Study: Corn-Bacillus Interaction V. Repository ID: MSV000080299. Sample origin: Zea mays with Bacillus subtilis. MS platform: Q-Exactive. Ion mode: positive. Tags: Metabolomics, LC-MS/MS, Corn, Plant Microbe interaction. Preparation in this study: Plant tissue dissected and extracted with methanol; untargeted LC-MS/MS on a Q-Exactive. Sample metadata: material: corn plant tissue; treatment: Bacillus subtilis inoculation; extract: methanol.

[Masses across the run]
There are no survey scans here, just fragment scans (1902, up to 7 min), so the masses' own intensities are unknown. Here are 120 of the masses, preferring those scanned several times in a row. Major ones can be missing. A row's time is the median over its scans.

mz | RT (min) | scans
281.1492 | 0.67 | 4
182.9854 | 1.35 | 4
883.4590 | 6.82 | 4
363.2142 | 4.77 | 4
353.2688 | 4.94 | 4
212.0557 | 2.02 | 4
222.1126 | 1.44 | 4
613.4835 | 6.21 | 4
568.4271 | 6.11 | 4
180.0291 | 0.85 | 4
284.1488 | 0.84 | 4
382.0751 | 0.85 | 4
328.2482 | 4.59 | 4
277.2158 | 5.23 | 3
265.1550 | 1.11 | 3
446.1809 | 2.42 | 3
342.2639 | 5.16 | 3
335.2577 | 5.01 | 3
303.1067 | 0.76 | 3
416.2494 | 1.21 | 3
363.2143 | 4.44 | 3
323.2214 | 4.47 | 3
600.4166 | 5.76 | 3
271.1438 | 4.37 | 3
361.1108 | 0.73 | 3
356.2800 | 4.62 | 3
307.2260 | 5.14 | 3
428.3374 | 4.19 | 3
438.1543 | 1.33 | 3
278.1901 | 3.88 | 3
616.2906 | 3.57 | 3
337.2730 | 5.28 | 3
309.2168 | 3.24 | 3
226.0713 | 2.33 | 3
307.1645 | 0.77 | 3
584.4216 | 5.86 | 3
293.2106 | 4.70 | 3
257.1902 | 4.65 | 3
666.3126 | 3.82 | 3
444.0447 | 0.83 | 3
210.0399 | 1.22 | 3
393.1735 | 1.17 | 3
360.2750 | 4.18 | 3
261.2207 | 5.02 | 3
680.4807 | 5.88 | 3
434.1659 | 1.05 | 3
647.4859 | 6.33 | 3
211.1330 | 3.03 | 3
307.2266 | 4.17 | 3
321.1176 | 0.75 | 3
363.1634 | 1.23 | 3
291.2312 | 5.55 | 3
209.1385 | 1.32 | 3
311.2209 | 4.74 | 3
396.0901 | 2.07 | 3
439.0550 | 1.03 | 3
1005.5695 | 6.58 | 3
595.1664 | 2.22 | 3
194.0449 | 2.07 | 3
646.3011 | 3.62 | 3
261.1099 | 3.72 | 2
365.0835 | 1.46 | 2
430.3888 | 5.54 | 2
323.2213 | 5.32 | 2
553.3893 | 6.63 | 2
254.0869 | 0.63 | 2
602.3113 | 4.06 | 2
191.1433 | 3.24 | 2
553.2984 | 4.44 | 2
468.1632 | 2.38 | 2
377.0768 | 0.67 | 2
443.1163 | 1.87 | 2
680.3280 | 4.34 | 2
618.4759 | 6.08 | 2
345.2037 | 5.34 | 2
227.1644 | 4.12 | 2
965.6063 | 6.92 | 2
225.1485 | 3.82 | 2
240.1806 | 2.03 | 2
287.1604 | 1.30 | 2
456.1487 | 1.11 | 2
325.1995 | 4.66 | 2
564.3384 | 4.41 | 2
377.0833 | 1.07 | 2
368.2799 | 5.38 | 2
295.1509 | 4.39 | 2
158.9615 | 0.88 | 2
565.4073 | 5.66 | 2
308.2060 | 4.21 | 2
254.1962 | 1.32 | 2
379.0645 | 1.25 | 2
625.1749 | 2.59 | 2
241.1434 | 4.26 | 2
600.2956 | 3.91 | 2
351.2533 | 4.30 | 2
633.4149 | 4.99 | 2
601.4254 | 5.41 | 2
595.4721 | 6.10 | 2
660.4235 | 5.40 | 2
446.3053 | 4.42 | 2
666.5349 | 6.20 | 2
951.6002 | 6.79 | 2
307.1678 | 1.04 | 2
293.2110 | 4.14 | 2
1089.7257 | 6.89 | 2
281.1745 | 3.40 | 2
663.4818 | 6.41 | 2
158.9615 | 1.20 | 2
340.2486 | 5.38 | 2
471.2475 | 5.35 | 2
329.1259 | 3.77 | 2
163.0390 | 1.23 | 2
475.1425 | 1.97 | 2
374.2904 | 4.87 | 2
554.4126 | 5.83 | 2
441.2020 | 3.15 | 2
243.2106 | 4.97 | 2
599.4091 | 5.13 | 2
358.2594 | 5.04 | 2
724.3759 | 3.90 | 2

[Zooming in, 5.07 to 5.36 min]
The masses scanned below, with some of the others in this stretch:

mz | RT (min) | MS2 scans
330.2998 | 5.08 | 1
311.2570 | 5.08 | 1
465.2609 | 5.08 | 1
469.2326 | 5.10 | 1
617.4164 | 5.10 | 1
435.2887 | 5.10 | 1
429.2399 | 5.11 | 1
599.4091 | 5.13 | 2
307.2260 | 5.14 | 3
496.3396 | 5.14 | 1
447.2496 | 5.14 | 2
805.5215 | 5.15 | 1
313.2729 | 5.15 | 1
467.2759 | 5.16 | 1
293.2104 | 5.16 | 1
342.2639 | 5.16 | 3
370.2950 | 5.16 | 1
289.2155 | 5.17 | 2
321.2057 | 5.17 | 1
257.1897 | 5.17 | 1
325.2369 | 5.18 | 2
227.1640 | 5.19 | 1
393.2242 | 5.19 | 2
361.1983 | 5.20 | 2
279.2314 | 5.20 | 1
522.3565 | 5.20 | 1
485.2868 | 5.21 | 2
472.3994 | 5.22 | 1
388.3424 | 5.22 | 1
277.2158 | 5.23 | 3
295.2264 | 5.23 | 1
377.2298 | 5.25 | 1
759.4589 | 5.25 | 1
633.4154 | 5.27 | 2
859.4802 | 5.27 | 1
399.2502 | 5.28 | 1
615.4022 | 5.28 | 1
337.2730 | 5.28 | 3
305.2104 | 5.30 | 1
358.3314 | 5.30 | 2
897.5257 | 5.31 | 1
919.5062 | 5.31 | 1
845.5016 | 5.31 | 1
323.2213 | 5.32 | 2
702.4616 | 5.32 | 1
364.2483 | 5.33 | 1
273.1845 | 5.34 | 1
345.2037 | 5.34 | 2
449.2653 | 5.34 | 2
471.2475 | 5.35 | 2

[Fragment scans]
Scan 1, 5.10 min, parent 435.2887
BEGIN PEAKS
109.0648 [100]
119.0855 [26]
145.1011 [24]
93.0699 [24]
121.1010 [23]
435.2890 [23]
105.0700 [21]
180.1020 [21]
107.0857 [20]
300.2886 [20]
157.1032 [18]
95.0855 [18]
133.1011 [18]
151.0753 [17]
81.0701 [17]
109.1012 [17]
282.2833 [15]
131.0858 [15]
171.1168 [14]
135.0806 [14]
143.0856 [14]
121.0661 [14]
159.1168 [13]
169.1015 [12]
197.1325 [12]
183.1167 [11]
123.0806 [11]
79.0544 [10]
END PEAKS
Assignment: Composition C29H39O3+; not identified further. Estimated probability 0.98.
Peaks: m/z 79.0544 C6H7+; m/z 81.0701 C6H9+; m/z 93.0699 C7H9+; m/z 95.0855 C7H11+; m/z 105.0700 C8H9+; m/z 107.0857 C8H11+; m/z 109.0648 C7H9O+; m/z 109.1012 C8H13+; m/z 119.0855 C9H11+; m/z 123.0806 C8H11O+; m/z 131.0858 C10H11+; m/z 135.0806 C9H11O+; m/z 143.0856 C11H11+; m/z 145.1011 C11H13+; m/z 151.0753 C9H11O2+; m/z 159.1168 C12H15+; m/z 169.1015 C13H13+; m/z 171.1168 C13H15+; m/z 183.1167 C14H15+; m/z 197.1325 C15H17+; m/z 435.2890 C29H39O3+ precursor

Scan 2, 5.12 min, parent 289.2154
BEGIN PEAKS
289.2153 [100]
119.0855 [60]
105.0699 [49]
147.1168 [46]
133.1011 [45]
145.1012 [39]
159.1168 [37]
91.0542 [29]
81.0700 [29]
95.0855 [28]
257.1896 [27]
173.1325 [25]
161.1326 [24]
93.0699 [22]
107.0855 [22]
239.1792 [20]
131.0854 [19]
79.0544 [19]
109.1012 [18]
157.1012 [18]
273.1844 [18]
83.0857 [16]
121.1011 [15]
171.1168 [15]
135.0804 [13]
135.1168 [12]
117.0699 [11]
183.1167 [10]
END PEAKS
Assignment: Composition C19H29O2+; not identified further. Estimated probability 1.00.
Peaks: m/z 79.0544 C6H7+; m/z 81.0700 C6H9+; m/z 83.0857 C6H11+; m/z 91.0542 C7H7+; m/z 93.0699 C7H9+; m/z 95.0855 C7H11+; m/z 105.0699 C8H9+; m/z 107.0855 C8H11+; m/z 109.1012 C8H13+; m/z 117.0699 C9H9+; m/z 119.0855 C9H11+; m/z 131.0854 C10H11+; m/z 135.0804 C9H11O+; m/z 135.1168 C10H15+; m/z 145.1012 C11H13+; m/z 147.1168 C11H15+; m/z 157.1012 C12H13+; m/z 159.1168 C12H15+; m/z 161.1326 C12H17+; m/z 171.1168 C13H15+; m/z 173.1325 C13H17+; m/z 239.1792 C18H23+; m/z 257.1896 C18H25O+ loss of CH4O; m/z 273.1844 C18H25O2+ loss of CH4; m/z 289.2153 C19H29O2+ precursor

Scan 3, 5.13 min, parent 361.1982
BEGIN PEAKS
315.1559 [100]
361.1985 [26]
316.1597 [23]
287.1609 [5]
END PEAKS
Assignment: C19H30NaO5+; most likely C19H30O5 as [M+Na]+. No structure assigned. Estimated probability 0.96.
Peaks: m/z 287.1609 C16H24NaO3+ loss of C3H6O2; m/z 315.1559 C17H24NaO4+ loss of C2H6O; m/z 361.1985 C19H30NaO5+ precursor

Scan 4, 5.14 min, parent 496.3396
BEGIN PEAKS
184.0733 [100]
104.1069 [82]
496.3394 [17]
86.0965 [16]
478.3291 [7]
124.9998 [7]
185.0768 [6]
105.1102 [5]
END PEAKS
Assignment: LPC 16:0, C24H50NO7P, [M+H]+; lysophosphatidylcholine by its class-specific fragments.
Peaks: m/z 86.0965 C5H12N+; m/z 104.1069 C5H14NO+; m/z 124.9998 C2H6O4P+; m/z 184.0733 C5H15NO4P+; m/z 478.3291 C24H49NO6P+ loss of H2O; m/z 496.3394 C24H51NO7P+ precursor

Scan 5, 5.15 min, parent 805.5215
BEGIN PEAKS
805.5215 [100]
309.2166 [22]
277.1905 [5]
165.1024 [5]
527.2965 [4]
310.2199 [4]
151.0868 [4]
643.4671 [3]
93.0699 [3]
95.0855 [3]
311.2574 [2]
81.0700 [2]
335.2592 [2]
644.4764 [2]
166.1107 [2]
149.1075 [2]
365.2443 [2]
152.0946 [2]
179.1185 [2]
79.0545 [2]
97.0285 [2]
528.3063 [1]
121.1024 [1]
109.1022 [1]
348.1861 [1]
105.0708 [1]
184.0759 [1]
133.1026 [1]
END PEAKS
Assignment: Precursor loses C6H10O5 to 643.4671. Small ions: 149.1075 C9H13N2+, 109.1022 C8H13+, 105.0708 C8H9+, 95.0855 C7H11+, 93.0699 C7H9+, 81.0700 C6H9+, 79.0545 C6H7+.

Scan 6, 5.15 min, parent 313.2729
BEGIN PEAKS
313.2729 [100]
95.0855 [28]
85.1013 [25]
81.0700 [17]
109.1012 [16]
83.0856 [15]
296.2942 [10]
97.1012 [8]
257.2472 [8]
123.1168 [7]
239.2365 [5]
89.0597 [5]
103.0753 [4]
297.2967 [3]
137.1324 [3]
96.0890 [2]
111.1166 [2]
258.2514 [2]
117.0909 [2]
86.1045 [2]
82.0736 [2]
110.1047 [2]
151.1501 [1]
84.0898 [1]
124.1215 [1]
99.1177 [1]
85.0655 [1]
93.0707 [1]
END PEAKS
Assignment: A weak lead: MG 16:0, C19H38O4, [M+H-H2O]+. Estimated probability 0.52.
Peaks: m/z 81.0700 C6H9+; m/z 83.0856 C6H11+; m/z 85.1013 C6H13+; m/z 95.0855 C7H11+; m/z 97.1012 C7H13+; m/z 103.0753 C5H11O2+; m/z 109.1012 C8H13+; m/z 111.1166 C8H15+; m/z 117.0909 C6H13O2+; m/z 123.1168 C9H15+; m/z 137.1324 C10H17+; m/z 239.2365 C16H31O+ loss of C3H6O2; m/z 257.2472 C16H33O2+ loss of C3H4O; m/z 313.2729 C19H37O3+ precursor

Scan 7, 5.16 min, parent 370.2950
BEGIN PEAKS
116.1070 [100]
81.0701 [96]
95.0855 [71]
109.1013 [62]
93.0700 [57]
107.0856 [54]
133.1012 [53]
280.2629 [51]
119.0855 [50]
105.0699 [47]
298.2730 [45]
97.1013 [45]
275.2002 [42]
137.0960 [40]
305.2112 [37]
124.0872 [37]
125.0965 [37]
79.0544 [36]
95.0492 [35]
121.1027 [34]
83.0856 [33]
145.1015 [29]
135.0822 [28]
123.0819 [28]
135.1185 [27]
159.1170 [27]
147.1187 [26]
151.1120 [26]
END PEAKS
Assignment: Composition C21H40NO4+; not identified further. Estimated probability 0.95.
Peaks: m/z 79.0544 C6H7+; m/z 81.0701 C6H9+; m/z 83.0856 C6H11+; m/z 93.0700 C7H9+; m/z 95.0492 C6H7O+; m/z 95.0855 C7H11+; m/z 97.1013 C7H13+; m/z 105.0699 C8H9+; m/z 107.0856 C8H11+; m/z 109.1013 C8H13+; m/z 119.0855 C9H11+; m/z 125.0965 C8H13O+; m/z 137.0960 C9H13O+; m/z 145.1015 C11H13+; m/z 151.1120 C10H15O+; m/z 159.1170 C12H15+; m/z 275.2002 C18H27O2+; m/z 280.2629 C18H34NO+ loss of C3H6O3; m/z 298.2730 C18H36NO2+ loss of C3H4O2

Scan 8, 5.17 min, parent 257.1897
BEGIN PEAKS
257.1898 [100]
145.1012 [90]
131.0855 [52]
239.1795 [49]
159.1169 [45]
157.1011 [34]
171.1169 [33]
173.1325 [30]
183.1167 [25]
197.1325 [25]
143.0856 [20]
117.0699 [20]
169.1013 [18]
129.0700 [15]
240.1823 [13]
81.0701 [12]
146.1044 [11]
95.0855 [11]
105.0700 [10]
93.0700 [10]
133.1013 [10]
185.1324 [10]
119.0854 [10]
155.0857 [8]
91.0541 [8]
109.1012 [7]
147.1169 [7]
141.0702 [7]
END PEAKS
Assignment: Composition C18H25O+; not identified further. Estimated probability 1.00.
Peaks: m/z 81.0701 C6H9+; m/z 91.0541 C7H7+; m/z 93.0700 C7H9+; m/z 95.0855 C7H11+; m/z 105.0700 C8H9+; m/z 109.1012 C8H13+; m/z 117.0699 C9H9+; m/z 119.0854 C9H11+; m/z 129.0700 C10H9+; m/z 131.0855 C10H11+; m/z 141.0702 C11H9+; m/z 143.0856 C11H11+; m/z 145.1012 C11H13+; m/z 147.1169 C11H15+; m/z 155.0857 C12H11+; m/z 157.1011 C12H13+; m/z 159.1169 C12H15+ loss of C6H10O; m/z 169.1013 C13H13+ loss of C5H12O; m/z 171.1169 C13H15+ loss of C5H10O; m/z 173.1325 C13H17+ loss of C5H8O; m/z 183.1167 C14H15+ loss of C4H10O; m/z 185.1324 C14H17+ loss of C4H8O; m/z 197.1325 C15H17+ loss of C3H8O; m/z 239.1795 C18H23+ loss of H2O; m/z 257.1898 C18H25O+ precursor

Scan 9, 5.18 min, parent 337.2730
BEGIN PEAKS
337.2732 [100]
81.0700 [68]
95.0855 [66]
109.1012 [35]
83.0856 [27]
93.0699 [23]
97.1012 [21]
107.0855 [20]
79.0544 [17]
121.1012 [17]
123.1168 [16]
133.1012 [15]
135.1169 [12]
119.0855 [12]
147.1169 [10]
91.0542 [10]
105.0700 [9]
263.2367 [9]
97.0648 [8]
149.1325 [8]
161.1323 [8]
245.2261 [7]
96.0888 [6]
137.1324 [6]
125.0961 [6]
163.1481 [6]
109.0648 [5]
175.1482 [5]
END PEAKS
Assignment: A weak lead: MG 18:2, C21H38O4, [M+H-H2O]+. Estimated probability 0.58.
Peaks: m/z 79.0544 C6H7+; m/z 81.0700 C6H9+; m/z 83.0856 C6H11+; m/z 91.0542 C7H7+; m/z 93.0699 C7H9+; m/z 95.0855 C7H11+; m/z 97.0648 C6H9O+; m/z 97.1012 C7H13+; m/z 105.0700 C8H9+; m/z 107.0855 C8H11+; m/z 109.0648 C7H9O+; m/z 109.1012 C8H13+; m/z 119.0855 C9H11+; m/z 123.1168 C9H15+; m/z 125.0961 C8H13O+; m/z 135.1169 C10H15+; m/z 137.1324 C10H17+; m/z 147.1169 C11H15+; m/z 149.1325 C11H17+; m/z 161.1323 C12H17+; m/z 163.1481 C12H19+; m/z 175.1482 C13H19+; m/z 245.2261 C18H29+ loss of C3H8O3; m/z 263.2367 C18H31O+ loss of C3H6O2; m/z 337.2732 C21H37O3+ precursor

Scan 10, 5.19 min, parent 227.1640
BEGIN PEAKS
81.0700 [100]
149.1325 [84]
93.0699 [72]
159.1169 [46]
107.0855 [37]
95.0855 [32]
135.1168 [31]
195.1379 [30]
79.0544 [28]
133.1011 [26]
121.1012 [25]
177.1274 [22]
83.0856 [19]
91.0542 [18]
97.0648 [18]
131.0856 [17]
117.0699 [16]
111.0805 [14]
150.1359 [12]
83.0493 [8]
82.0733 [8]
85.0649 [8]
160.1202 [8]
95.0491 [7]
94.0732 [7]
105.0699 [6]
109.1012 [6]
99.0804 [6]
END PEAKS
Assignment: Composition C13H23O3+; not identified further. Estimated probability 1.00.
Peaks: m/z 79.0544 C6H7+; m/z 81.0700 C6H9+; m/z 83.0493 C5H7O+; m/z 83.0856 C6H11+; m/z 85.0649 C5H9O+; m/z 91.0542 C7H7+; m/z 93.0699 C7H9+; m/z 95.0491 C6H7O+; m/z 95.0855 C7H11+; m/z 97.0648 C6H9O+; m/z 99.0804 C6H11O+; m/z 105.0699 C8H9+; m/z 107.0855 C8H11+; m/z 109.1012 C8H13+; m/z 111.0805 C7H11O+; m/z 117.0699 C9H9+; m/z 131.0856 C10H11+; m/z 135.1168 C10H15+ loss of C3H8O3; m/z 149.1325 C11H17+ loss of C2H6O3; m/z 159.1169 C12H15+; m/z 177.1274 C12H17O+; m/z 195.1379 C12H19O2+ loss of CH4O

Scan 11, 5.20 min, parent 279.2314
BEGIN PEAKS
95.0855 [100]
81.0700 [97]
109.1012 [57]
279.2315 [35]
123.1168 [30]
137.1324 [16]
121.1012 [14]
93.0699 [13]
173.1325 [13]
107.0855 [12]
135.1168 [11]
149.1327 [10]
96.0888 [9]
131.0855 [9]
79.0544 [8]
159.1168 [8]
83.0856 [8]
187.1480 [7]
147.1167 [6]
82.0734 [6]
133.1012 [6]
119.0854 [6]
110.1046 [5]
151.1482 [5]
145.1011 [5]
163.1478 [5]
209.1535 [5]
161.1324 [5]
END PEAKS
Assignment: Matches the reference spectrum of FA 18:3: C18H30O2, ion [M+H]+.
Peaks: m/z 79.0544 C6H7+; m/z 81.0700 C6H9+; m/z 83.0856 C6H11+; m/z 93.0699 C7H9+; m/z 95.0855 C7H11+; m/z 107.0855 C8H11+; m/z 109.1012 C8H13+; m/z 119.0854 C9H11+; m/z 123.1168 C9H15+; m/z 131.0855 C10H11+; m/z 135.1168 C10H15+; m/z 137.1324 C10H17+; m/z 145.1011 C11H13+; m/z 147.1167 C11H15+; m/z 149.1327 C11H17+; m/z 151.1482 C11H19+; m/z 161.1324 C12H17+; m/z 163.1478 C12H19+; m/z 209.1535 C13H21O2+ loss of C5H10; m/z 279.2315 C18H31O2+ precursor

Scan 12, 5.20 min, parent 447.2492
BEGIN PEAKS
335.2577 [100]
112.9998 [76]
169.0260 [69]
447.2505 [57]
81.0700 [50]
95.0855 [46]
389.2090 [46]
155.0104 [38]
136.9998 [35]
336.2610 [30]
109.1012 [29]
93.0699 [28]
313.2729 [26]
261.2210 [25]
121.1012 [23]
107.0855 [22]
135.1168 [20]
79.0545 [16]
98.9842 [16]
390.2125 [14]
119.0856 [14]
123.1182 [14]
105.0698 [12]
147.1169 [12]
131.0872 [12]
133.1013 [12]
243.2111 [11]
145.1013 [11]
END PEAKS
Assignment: C22H40O7P+; most likely C22H39O7P as [M+H]+. No structure assigned. Estimated probability 0.96.
Peaks: m/z 79.0545 C6H7+; m/z 81.0700 C6H9+; m/z 93.0699 C7H9+; m/z 95.0855 C7H11+; m/z 98.9842 H4O4P+; m/z 105.0698 C8H9+; m/z 107.0855 C8H11+; m/z 109.1012 C8H13+; m/z 112.9998 CH6O4P+; m/z 119.0856 C9H11+; m/z 135.1168 C10H15+; m/z 136.9998 C3H6O4P+; m/z 145.1013 C11H13+; m/z 147.1169 C11H15+; m/z 155.0104 C3H8O5P+; m/z 169.0260 C4H10O5P+; m/z 243.2111 C18H27+; m/z 261.2210 C18H29O+; m/z 313.2729 C19H37O3+; m/z 335.2577 C21H35O3+; m/z 389.2090 C19H34O6P+ loss of C3H6O; m/z 447.2505 C22H40O7P+ precursor
Possible structures for C22H39O7P [M+H]+ (probability): CCC=CCC=CCC=CCCCCCCCC(=O)OCC(O)COP(=O)(O)OC (in silico) (0.11); CCC=CCC=CCC=CCCCCCCCC(=O)OC(CO)COP(=O)(O)OC (in silico) (0.04); something else (0.85)

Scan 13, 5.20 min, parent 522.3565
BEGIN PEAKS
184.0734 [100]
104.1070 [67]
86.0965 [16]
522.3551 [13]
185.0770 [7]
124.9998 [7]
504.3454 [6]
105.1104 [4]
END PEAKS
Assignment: Lipid: LPC 18:1 (C26H52NO7P, [M+H]+).
Peaks: m/z 86.0965 C5H12N+; m/z 104.1070 C5H14NO+; m/z 124.9998 C2H6O4P+; m/z 184.0734 C5H15NO4P+; m/z 504.3454 C26H51NO6P+ loss of H2O; m/z 522.3551 C26H53NO7P+ precursor

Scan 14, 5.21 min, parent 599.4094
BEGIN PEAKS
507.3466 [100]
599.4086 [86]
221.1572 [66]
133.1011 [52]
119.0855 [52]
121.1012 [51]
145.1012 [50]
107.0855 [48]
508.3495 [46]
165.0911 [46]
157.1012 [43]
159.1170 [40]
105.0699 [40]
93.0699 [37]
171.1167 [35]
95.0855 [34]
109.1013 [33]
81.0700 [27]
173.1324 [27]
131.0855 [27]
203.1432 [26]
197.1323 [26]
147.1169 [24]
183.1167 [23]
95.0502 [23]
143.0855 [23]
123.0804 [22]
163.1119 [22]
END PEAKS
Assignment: Best ion formula, uncertain: C40H55O4+. This scan alone may not settle the call. Estimated probability 0.75.
Peaks: m/z 81.0700 C6H9+; m/z 93.0699 C7H9+; m/z 95.0502 C6H7O+; m/z 95.0855 C7H11+; m/z 105.0699 C8H9+; m/z 107.0855 C8H11+; m/z 109.1013 C8H13+; m/z 119.0855 C9H11+; m/z 123.0804 C8H11O+; m/z 131.0855 C10H11+; m/z 143.0855 C11H11+; m/z 145.1012 C11H13+; m/z 147.1169 C11H15+; m/z 157.1012 C12H13+; m/z 159.1170 C12H15+; m/z 163.1119 C11H15O+; m/z 165.0911 C10H13O2+; m/z 171.1167 C13H15+; m/z 173.1324 C13H17+; m/z 183.1167 C14H15+; m/z 197.1323 C15H17+; m/z 203.1432 C14H19O+; m/z 507.3466 C33H47O4+ loss of C7H8; m/z 599.4086 C40H55O4+ precursor

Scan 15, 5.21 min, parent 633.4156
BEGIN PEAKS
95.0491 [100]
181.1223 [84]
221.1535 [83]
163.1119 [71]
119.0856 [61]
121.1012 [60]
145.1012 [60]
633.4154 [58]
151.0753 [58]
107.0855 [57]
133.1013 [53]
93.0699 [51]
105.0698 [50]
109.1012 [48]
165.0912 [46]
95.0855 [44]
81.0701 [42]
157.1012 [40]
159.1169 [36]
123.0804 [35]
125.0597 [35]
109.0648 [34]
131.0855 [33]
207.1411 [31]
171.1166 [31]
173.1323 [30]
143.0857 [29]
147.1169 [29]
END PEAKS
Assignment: Best ion formula, uncertain: C40H57O6+. Estimated probability 0.64.
Peaks: m/z 81.0701 C6H9+; m/z 93.0699 C7H9+; m/z 95.0491 C6H7O+; m/z 95.0855 C7H11+; m/z 105.0698 C8H9+; m/z 107.0855 C8H11+; m/z 109.0648 C7H9O+; m/z 109.1012 C8H13+; m/z 119.0856 C9H11+; m/z 123.0804 C8H11O+; m/z 125.0597 C7H9O2+; m/z 131.0855 C10H11+; m/z 143.0857 C11H11+; m/z 145.1012 C11H13+; m/z 147.1169 C11H15+; m/z 151.0753 C9H11O2+; m/z 157.1012 C12H13+; m/z 159.1169 C12H15+; m/z 163.1119 C11H15O+; m/z 165.0912 C10H13O2+; m/z 171.1166 C13H15+; m/z 173.1323 C13H17+; m/z 181.1223 C11H17O2+; m/z 221.1535 C14H21O2+; m/z 633.4154 C40H57O6+ precursor

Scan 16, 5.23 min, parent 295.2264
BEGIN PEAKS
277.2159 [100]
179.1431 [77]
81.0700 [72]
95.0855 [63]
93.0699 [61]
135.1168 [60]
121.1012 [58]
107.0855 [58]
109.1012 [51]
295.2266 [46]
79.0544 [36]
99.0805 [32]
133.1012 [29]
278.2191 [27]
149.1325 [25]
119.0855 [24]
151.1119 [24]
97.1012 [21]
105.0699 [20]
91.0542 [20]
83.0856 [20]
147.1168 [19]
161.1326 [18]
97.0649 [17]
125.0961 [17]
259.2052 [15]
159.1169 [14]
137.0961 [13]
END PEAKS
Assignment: FA 18:3;O, C18H30O3, [M+H]+ (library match).
Peaks: m/z 79.0544 C6H7+; m/z 81.0700 C6H9+; m/z 83.0856 C6H11+; m/z 91.0542 C7H7+; m/z 93.0699 C7H9+; m/z 95.0855 C7H11+; m/z 97.0649 C6H9O+; m/z 97.1012 C7H13+; m/z 99.0805 C6H11O+; m/z 105.0699 C8H9+; m/z 107.0855 C8H11+; m/z 109.1012 C8H13+; m/z 119.0855 C9H11+; m/z 135.1168 C10H15+; m/z 137.0961 C9H13O+; m/z 147.1168 C11H15+; m/z 149.1325 C11H17+; m/z 151.1119 C10H15O+; m/z 159.1169 C12H15+; m/z 161.1326 C12H17+; m/z 179.1431 C12H19O+; m/z 259.2052 C18H27O+ loss of 2 H2O; m/z 277.2159 C18H29O2+ loss of H2O; m/z 295.2266 C18H31O3+ precursor

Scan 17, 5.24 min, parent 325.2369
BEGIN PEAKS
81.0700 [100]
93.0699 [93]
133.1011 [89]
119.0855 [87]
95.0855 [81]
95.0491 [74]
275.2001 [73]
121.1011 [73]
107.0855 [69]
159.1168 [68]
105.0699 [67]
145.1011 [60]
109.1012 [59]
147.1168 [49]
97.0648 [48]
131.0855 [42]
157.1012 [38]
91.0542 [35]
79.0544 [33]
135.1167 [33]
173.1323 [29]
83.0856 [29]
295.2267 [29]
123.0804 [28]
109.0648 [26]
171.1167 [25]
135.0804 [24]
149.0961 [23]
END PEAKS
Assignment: C19H33O4+; most likely C19H32O4 as [M+H]+. No structure assigned. Estimated probability 0.95.
Peaks: m/z 79.0544 C6H7+; m/z 81.0700 C6H9+; m/z 83.0856 C6H11+; m/z 91.0542 C7H7+; m/z 93.0699 C7H9+; m/z 95.0491 C6H7O+; m/z 95.0855 C7H11+; m/z 97.0648 C6H9O+; m/z 105.0699 C8H9+; m/z 107.0855 C8H11+; m/z 109.0648 C7H9O+; m/z 109.1012 C8H13+; m/z 119.0855 C9H11+; m/z 123.0804 C8H11O+; m/z 131.0855 C10H11+; m/z 135.0804 C9H11O+; m/z 135.1167 C10H15+; m/z 145.1011 C11H13+; m/z 147.1168 C11H15+; m/z 149.0961 C10H13O+; m/z 157.1012 C12H13+; m/z 159.1168 C12H15+; m/z 171.1167 C13H15+; m/z 173.1323 C13H17+; m/z 275.2001 C18H27O2+; m/z 295.2267 C18H31O3+ loss of CH2O

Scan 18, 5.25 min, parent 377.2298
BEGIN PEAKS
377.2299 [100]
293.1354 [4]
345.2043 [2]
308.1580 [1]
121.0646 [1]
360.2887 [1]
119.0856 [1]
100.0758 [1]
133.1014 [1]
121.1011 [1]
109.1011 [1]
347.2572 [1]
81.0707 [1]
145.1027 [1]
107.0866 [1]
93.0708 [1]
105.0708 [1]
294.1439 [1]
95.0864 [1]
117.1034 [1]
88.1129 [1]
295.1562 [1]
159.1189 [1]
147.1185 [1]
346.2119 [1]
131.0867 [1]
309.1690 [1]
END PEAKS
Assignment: C20H34NaO5+; most likely C20H34O5 as [M+Na]+. No structure assigned. Estimated probability 0.98.
Peaks: m/z 81.0707 C6H9+; m/z 93.0708 C7H9+; m/z 95.0864 C7H11+; m/z 105.0708 C8H9+; m/z 109.1011 C8H13+; m/z 119.0856 C9H11+; m/z 121.0646 C8H9O+; m/z 293.1354 C14H22NaO5+ loss of C6H12; m/z 345.2043 C19H30NaO4+ loss of CH4O; m/z 346.2119 C19H31NaO4+•; m/z 377.2299 C20H34NaO5+ precursor

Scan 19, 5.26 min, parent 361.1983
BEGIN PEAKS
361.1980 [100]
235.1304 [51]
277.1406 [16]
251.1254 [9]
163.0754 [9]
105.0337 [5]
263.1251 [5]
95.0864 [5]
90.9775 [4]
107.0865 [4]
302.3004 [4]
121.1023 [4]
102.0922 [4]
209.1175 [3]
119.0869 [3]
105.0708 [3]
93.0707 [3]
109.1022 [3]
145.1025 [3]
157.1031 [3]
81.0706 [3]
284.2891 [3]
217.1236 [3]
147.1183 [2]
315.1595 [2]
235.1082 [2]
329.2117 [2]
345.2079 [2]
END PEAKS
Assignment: C19H30NaO5+; most likely C19H30O5 as [M+Na]+. No structure assigned. Estimated probability 0.73.
Peaks: m/z 81.0706 C6H9+; m/z 93.0707 C7H9+; m/z 95.0864 C7H11+; m/z 105.0337 C7H5O+; m/z 105.0708 C8H9+; m/z 107.0865 C8H11+; m/z 109.1022 C8H13+; m/z 163.0754 C10H11O2+; m/z 209.1175 C12H17O3+; m/z 217.1236 C14H17O2+; m/z 235.1304 C12H20NaO3+; m/z 251.1254 C12H20NaO4+; m/z 263.1251 C13H20NaO4+ loss of C6H10O; m/z 277.1406 C14H22NaO4+ loss of C5H8O; m/z 361.1980 C19H30NaO5+ precursor

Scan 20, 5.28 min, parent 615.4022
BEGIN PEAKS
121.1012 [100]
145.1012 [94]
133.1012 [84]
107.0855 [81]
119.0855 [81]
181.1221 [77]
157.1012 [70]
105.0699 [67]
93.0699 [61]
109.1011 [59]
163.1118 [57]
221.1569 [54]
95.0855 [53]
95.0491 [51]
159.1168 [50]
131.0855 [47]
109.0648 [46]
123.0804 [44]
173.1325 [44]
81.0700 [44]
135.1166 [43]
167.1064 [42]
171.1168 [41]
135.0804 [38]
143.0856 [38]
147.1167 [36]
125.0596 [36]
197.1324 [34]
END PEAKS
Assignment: Level 3: related to the [M+H]+ ion of Astaxanthin, CC(C=CC=C(C)C=CC1C(C)C(=O)C(=O)CC1(C)C)=CC=CC=C(C)C=CC=C(C)C=CC1C(C)C(=O)C(=O)CC1(C)C, with +H2O (+18.0106 Da). That gives C40H55O5+. The scaffold is a hypothesis.
Peaks: m/z 81.0700 C6H9+; m/z 93.0699 C7H9+; m/z 95.0491 C6H7O+; m/z 95.0855 C7H11+; m/z 105.0699 C8H9+; m/z 107.0855 C8H11+; m/z 109.1011 C8H13+; m/z 119.0855 C9H11+; m/z 123.0804 C8H11O+; m/z 131.0855 C10H11+; m/z 135.0804 C9H11O+; m/z 135.1166 C10H15+; m/z 143.0856 C11H11+; m/z 145.1012 C11H13+; m/z 147.1167 C11H15+; m/z 157.1012 C12H13+; m/z 159.1168 C12H15+; m/z 163.1118 C11H15O+; m/z 171.1168 C13H15+; m/z 173.1325 C13H17+; m/z 197.1324 C15H17+

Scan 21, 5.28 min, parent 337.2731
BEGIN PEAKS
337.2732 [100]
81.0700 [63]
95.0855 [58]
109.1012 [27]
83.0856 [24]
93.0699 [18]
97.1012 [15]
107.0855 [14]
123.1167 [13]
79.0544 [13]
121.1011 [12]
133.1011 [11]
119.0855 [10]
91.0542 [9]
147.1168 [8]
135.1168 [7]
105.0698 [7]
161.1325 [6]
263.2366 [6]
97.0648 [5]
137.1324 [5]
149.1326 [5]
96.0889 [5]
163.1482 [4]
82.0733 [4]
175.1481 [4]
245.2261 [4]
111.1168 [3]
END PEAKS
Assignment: A weak lead: MG 18:2, C21H38O4, [M+H-H2O]+. Estimated probability 0.58.
Peaks: m/z 79.0544 C6H7+; m/z 81.0700 C6H9+; m/z 83.0856 C6H11+; m/z 91.0542 C7H7+; m/z 93.0699 C7H9+; m/z 95.0855 C7H11+; m/z 97.0648 C6H9O+; m/z 97.1012 C7H13+; m/z 105.0698 C8H9+; m/z 107.0855 C8H11+; m/z 109.1012 C8H13+; m/z 111.1168 C8H15+; m/z 119.0855 C9H11+; m/z 123.1167 C9H15+; m/z 135.1168 C10H15+; m/z 137.1324 C10H17+; m/z 147.1168 C11H15+; m/z 149.1326 C11H17+; m/z 161.1325 C12H17+; m/z 163.1482 C12H19+; m/z 175.1481 C13H19+; m/z 245.2261 C18H29+ loss of C3H8O3; m/z 263.2366 C18H31O+ loss of C3H6O2; m/z 337.2732 C21H37O3+ precursor

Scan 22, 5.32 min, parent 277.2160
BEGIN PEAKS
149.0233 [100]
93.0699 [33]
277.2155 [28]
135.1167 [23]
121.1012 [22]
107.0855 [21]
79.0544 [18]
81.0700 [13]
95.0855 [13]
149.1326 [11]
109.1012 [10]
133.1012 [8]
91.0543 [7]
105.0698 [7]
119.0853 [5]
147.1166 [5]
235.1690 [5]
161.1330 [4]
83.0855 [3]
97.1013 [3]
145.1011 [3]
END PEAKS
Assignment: Comes out with scan 16, and the two masses fit one molecule, C18H30O3, as [M+H]+ there and [M+H-H2O]+ here. The ion is then C18H29O2+.
Peaks: m/z 79.0544 C6H7+; m/z 81.0700 C6H9+; m/z 91.0543 C7H7+; m/z 93.0699 C7H9+; m/z 95.0855 C7H11+; m/z 105.0698 C8H9+; m/z 107.0855 C8H11+; m/z 109.1012 C8H13+; m/z 119.0853 C9H11+; m/z 135.1167 C10H15+; m/z 147.1166 C11H15+; m/z 149.1326 C11H17+; m/z 161.1330 C12H17+; m/z 235.1690 C15H23O2+ loss of C3H6; m/z 277.2155 C18H29O2+ precursor

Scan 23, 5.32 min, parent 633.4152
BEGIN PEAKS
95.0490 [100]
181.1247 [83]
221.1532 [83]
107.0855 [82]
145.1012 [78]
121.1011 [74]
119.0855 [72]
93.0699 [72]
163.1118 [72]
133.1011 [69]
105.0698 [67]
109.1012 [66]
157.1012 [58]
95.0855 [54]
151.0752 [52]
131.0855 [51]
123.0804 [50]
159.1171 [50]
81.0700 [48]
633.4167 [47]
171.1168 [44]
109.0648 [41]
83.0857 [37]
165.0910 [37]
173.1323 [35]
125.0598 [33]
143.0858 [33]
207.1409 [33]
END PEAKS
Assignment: Best ion formula, uncertain: C40H57O6+. Estimated probability 0.64.
Peaks: m/z 81.0700 C6H9+; m/z 83.0857 C6H11+; m/z 93.0699 C7H9+; m/z 95.0490 C6H7O+; m/z 95.0855 C7H11+; m/z 105.0698 C8H9+; m/z 107.0855 C8H11+; m/z 109.0648 C7H9O+; m/z 109.1012 C8H13+; m/z 119.0855 C9H11+; m/z 123.0804 C8H11O+; m/z 125.0598 C7H9O2+; m/z 131.0855 C10H11+; m/z 143.0858 C11H11+; m/z 145.1012 C11H13+; m/z 151.0752 C9H11O2+; m/z 157.1012 C12H13+; m/z 159.1171 C12H15+; m/z 163.1118 C11H15O+; m/z 165.0910 C10H13O2+; m/z 171.1168 C13H15+; m/z 173.1323 C13H17+; m/z 221.1532 C14H21O2+; m/z 633.4167 C40H57O6+ precursor

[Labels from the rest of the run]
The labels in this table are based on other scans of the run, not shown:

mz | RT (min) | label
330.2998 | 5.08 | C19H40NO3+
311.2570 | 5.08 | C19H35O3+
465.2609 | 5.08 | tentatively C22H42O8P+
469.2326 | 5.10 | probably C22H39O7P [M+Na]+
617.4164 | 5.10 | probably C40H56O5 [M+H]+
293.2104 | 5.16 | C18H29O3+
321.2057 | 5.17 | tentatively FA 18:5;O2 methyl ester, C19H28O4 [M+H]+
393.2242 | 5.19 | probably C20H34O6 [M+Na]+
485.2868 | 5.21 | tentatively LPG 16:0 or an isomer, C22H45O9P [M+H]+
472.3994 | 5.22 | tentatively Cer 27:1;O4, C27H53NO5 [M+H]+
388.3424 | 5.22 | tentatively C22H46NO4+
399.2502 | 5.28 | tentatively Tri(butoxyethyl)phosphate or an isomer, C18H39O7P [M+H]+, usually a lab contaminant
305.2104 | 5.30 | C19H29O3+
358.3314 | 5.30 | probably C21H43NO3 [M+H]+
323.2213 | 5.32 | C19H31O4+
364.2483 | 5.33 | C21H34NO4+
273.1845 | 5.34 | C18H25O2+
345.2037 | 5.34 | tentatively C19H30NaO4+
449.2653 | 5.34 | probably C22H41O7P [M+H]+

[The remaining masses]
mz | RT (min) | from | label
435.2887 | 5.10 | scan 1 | C29H39O3+
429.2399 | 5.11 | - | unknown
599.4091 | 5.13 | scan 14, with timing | probably [M+H-H2O]+ of the molecule that gives 617.4164 (C40H56O5)
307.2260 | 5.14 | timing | probably [M+H-H2O]+ of the molecule that gives 325.2369 (C19H32O4)
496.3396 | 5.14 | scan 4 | LPC 16:0, C24H50NO7P [M+H]+
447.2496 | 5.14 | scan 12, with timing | probably [M+H]+ of the molecule that gives 469.2326 (C22H39O7P)
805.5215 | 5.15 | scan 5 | unknown
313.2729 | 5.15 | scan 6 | tentatively MG 16:0, C19H38O4 [M+H-H2O]+
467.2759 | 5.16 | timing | probably [M+H-H2O]+ of the molecule that gives 485.2868 (tentatively LPG 16:0 or an isomer)
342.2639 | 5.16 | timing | probably [M+NH4]+ of the molecule that gives 325.2369 (C19H32O4)
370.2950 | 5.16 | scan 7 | C21H40NO4+
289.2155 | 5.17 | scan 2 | C19H29O2+
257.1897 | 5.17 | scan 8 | C18H25O+
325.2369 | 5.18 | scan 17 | probably C19H32O4 [M+H]+
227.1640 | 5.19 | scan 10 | C13H23O3+
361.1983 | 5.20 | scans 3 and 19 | probably C19H30O5 [M+Na]+
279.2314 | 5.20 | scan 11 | putatively FA 18:3, C18H30O2 [M+H]+
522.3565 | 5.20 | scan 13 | LPC 18:1, C26H52NO7P [M+H]+
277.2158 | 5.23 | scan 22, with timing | probably [M+H-H2O]+ of the molecule that gives 295.2264 (putatively FA 18:3;O)
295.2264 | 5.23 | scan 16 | putatively FA 18:3;O, C18H30O3 [M+H]+
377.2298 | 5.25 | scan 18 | probably C20H34O5 [M+Na]+
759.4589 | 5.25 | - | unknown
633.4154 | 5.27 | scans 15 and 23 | tentatively C40H57O6+
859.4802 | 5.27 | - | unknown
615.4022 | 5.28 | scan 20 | C40H55O5+
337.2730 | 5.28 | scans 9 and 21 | tentatively MG 18:2, C21H38O4 [M+H-H2O]+
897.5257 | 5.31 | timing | probably [2M+H]+ of the molecule that gives 449.2653 (C22H41O7P)
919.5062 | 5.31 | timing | probably [2M+Na]+ of the molecule that gives 449.2653 (C22H41O7P)
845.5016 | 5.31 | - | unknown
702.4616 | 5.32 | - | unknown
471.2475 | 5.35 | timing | probably [M+Na]+ of the molecule that gives 449.2653 (C22H41O7P)

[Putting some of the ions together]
- At 5.10 min, 2 masses probably come from one molecule, C22H39O7P: 469.2326 [M+Na]+ and 447.2496 [M+H]+.
- At 5.10 min, 2 masses probably come from one molecule, C40H56O5: 617.4164 [M+H]+ and 599.4091 [M+H-H2O]+.
- At 5.18 min, 3 masses probably come from one molecule, C19H32O4: 325.2369 [M+H]+, 342.2639 [M+NH4]+ and 307.2260 [M+H-H2O]+.
- At 5.21 min, 2 masses probably come from one molecule, tentatively LPG 16:0 or an isomer (C22H45O9P): 485.2868 [M+H]+ and 467.2759 [M+H-H2O]+.
- At 5.23 min, 2 masses probably come from one molecule, putatively FA 18:3;O (C18H30O3): 295.2264 [M+H]+ and 277.2158 [M+H-H2O]+.
- At 5.34 min, 4 masses probably come from one molecule, C22H41O7P: 449.2653 [M+H]+, 471.2475 [M+Na]+, 897.5257 [2M+H]+ and 919.5062 [2M+Na]+.